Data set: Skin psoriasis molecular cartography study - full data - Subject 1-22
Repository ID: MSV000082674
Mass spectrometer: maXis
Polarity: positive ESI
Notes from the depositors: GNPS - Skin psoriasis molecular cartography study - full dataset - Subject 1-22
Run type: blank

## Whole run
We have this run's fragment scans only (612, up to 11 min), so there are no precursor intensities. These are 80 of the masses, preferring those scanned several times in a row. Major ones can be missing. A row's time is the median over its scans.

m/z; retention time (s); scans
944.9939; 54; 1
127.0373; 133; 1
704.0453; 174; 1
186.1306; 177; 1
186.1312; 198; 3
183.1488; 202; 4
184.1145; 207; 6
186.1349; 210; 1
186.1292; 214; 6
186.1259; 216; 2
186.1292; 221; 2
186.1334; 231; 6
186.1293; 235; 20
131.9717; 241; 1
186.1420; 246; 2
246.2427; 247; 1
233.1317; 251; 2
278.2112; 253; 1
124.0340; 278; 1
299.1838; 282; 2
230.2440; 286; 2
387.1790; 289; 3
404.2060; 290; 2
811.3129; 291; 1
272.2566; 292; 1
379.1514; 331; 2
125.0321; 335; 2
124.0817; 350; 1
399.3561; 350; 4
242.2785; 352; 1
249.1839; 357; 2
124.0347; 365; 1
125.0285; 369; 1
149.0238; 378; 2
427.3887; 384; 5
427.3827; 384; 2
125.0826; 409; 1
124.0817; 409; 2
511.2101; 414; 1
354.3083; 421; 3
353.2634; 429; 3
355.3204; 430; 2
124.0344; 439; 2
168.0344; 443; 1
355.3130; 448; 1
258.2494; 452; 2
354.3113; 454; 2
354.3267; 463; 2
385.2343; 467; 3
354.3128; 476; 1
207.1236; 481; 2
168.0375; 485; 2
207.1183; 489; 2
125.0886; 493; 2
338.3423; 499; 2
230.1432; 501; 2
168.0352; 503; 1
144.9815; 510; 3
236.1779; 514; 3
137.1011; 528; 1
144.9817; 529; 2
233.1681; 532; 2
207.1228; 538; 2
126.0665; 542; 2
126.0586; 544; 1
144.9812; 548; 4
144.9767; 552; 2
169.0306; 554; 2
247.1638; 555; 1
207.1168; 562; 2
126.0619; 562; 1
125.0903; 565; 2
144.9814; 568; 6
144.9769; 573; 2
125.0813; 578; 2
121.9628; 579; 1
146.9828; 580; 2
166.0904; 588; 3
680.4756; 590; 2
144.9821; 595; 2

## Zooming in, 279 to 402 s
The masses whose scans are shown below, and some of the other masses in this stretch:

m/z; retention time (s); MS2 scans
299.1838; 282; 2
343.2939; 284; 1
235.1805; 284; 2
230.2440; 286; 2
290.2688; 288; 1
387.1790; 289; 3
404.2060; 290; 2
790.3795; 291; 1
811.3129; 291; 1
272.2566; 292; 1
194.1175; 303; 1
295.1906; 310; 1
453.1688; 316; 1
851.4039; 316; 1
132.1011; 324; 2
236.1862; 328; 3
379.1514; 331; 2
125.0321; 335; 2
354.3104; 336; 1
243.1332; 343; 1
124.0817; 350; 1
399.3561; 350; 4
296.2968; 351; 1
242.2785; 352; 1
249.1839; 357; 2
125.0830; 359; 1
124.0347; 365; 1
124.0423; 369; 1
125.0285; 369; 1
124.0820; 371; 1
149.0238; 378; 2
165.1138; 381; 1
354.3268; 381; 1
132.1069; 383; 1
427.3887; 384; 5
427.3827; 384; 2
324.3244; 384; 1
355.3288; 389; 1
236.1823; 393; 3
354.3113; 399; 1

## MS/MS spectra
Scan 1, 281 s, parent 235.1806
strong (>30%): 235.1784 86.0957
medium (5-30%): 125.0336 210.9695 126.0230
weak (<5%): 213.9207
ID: Likely formula C14H22N2O ([M+H]+, ion C14H23N2O+). Confidence 0.84. Likely class: Benzene and substituted derivatives.

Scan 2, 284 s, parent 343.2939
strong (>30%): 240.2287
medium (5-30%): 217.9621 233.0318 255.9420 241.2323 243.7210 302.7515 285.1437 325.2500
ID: Tentative composition C19H39N2O3+. Some main peaks are unassigned, so the spectrum may be mixed.

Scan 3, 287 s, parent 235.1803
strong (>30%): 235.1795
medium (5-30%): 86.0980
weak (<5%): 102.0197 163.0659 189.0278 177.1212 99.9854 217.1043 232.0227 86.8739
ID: Tentative composition C14H23N2O+. A better scan would help confirm this.

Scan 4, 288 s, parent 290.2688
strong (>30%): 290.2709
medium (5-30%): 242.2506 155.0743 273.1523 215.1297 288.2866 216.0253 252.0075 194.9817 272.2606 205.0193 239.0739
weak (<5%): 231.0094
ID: Tentative composition C16H36NO3+. A better scan would help confirm this.

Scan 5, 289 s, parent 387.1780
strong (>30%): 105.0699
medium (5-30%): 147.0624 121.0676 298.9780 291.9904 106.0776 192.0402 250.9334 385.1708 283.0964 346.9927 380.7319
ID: Likely Cc1ccc(C2OC3COC(c4ccc(C)cc4)OC3C(C(O)CO)O2)cc1 (C22H26O6, [M+H]+). Confidence 0.70.
Ranked candidates for C22H26O6 [M+H]+: Cc1ccc(C2OC3COC(c4ccc(C)cc4)OC3C(C(O)CO)O2)cc1: 70%; none of these: 30%

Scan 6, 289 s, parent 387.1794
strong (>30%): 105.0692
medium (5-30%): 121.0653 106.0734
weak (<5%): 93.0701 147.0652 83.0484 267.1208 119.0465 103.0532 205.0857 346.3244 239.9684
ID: Tentatively Cc1ccc(C2OC3COC(c4ccc(C)cc4)OC3C(C(O)CO)O2)cc1 (C22H26O6, [M+H]+). Confidence 0.50.
Ranked candidates for C22H26O6 [M+H]+: Cc1ccc(C2OC3COC(c4ccc(C)cc4)OC3C(C(O)CO)O2)cc1: 50%; Cc1ccc(C2OCC(C3OC(c4ccc(C)cc4)OC3C(O)CO)O2)cc1: 5%; Cc1ccc(C2OCC(C(O)C(O)C3COC(c4ccc(C)cc4)O3)O2)cc1: 4%; none of these: 41%

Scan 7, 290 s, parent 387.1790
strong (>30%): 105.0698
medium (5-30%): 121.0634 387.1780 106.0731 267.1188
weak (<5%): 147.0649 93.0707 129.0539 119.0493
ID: Tentatively Cc1ccc(C2OC3COC(c4ccc(C)cc4)OC3C(C(O)CO)O2)cc1 (C22H26O6, [M+H]+). Confidence 0.51.
Ranked candidates for C22H26O6 [M+H]+: Cc1ccc(C2OC3COC(c4ccc(C)cc4)OC3C(C(O)CO)O2)cc1: 51%; Cc1ccc(C2OCC(C3OC(c4ccc(C)cc4)OC3C(O)CO)O2)cc1: 5%; Cc1ccc(C2OCC(C(O)C(O)C3COC(c4ccc(C)cc4)O3)O2)cc1: 4%; none of these: 40%

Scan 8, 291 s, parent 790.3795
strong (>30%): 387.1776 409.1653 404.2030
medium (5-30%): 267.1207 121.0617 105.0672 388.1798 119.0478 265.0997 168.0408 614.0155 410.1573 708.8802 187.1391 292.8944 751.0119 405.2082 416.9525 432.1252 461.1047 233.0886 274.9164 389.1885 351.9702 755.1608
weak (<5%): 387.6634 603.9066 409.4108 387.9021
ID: Appears at about the same time as scan 5, and the two masses fit one molecule, C22H26O6, as [M+H]+ there and [2M+NH4]+ here. That would make the ion C44H56NO12+.

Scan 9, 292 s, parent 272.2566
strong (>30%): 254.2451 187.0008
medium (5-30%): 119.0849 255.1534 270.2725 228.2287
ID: Losses from the precursor: H2O to 254.2451.

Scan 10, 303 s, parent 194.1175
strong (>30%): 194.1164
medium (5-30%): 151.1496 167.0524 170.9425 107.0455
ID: Ion formula C11H16NO2+; adduct and structure open.

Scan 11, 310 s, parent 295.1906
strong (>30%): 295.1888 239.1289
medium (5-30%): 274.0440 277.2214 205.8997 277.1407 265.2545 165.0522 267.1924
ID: Losses from the precursor: C4H8 to 239.1289. Ion formula C17H27O4+; adduct and structure open. A better scan would help confirm this.

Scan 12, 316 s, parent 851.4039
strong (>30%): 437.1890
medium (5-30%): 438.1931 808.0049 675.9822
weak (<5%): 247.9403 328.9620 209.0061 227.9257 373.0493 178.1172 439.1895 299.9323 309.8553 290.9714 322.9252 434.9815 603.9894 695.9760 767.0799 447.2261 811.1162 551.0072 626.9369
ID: Tentative composition C48H60NaO12+. A better scan would help confirm this. Confidence 0.75.

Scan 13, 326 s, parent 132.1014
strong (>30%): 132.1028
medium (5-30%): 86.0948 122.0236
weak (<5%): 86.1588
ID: Losses from the precursor: CH2O2 to 86.0948. Tentative composition C6H14NO2+. A better scan would help confirm this.

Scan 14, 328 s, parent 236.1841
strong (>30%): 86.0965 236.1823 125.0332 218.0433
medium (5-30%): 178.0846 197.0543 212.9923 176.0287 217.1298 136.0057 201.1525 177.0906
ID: Tentative composition C14H23N2O+. The selected precursor is its M+1 isotope peak.

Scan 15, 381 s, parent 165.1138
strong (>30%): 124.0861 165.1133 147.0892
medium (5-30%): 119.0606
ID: Tentative composition C8H13N4+. Confidence 0.86.

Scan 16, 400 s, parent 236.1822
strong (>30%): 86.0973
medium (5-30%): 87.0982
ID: Likely formula C14H22N2O ([M+H]+, ion C14H23N2O+). The selected precursor is its M+1 isotope peak. Confidence 0.78.

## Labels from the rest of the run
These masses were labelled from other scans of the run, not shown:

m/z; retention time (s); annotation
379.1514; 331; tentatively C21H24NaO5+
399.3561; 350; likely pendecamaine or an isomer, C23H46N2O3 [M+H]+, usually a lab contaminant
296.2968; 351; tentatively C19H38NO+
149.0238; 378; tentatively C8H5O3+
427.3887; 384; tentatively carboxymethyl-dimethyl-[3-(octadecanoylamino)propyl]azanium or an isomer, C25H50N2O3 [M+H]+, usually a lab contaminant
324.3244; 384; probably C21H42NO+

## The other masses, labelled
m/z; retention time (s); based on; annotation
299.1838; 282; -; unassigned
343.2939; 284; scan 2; tentatively C19H39N2O3+ (the spectrum may be mixed)
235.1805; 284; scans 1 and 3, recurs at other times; probably C14H22N2O [M+H]+ (perhaps background, or a peak's tail)
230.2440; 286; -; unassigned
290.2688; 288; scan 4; tentatively C16H36NO3+
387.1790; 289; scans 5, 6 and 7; likely Cc1ccc(C2OC3COC(c4ccc(C)cc4)OC3C(C(O)CO)O2)cc1, C22H26O6 [M+H]+
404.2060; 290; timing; probably [M+NH4]+ of the molecule that gives 387.1790 (C22H26O6)
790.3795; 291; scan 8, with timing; probably [2M+NH4]+ of the molecule that gives 387.1790 (C22H26O6)
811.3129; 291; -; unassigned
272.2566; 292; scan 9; unassigned
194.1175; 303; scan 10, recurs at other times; probably C11H16NO2+ (perhaps background, or a peak's tail)
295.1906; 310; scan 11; probably C17H27O4+
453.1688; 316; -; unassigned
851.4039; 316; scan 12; tentatively C48H60NaO12+
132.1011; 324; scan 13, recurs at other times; tentatively C6H14NO2+ (perhaps background, or a peak's tail)
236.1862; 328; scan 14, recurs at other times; perhaps an isotope peak of C14H23N2O+ (perhaps background, or a peak's tail)
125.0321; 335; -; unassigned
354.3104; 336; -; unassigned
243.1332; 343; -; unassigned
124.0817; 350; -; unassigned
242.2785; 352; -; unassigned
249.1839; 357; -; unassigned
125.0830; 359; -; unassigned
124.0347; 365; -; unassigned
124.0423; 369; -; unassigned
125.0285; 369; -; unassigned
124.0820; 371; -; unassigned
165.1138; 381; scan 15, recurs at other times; tentatively C8H13N4+ (perhaps background, or a peak's tail)
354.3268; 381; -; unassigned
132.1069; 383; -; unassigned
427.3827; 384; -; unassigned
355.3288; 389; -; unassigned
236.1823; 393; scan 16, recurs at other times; perhaps an isotope peak of C14H23N2O+ (perhaps background, or a peak's tail)
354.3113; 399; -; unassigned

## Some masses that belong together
- At 289 s, 3 masses probably come from one molecule, likely Cc1ccc(C2OC3COC(c4ccc(C)cc4)OC3C(C(O)CO)O2)cc1 (C22H26O6): 387.1790 [M+H]+, 404.2060 [M+NH4]+ and 790.3795 [2M+NH4]+.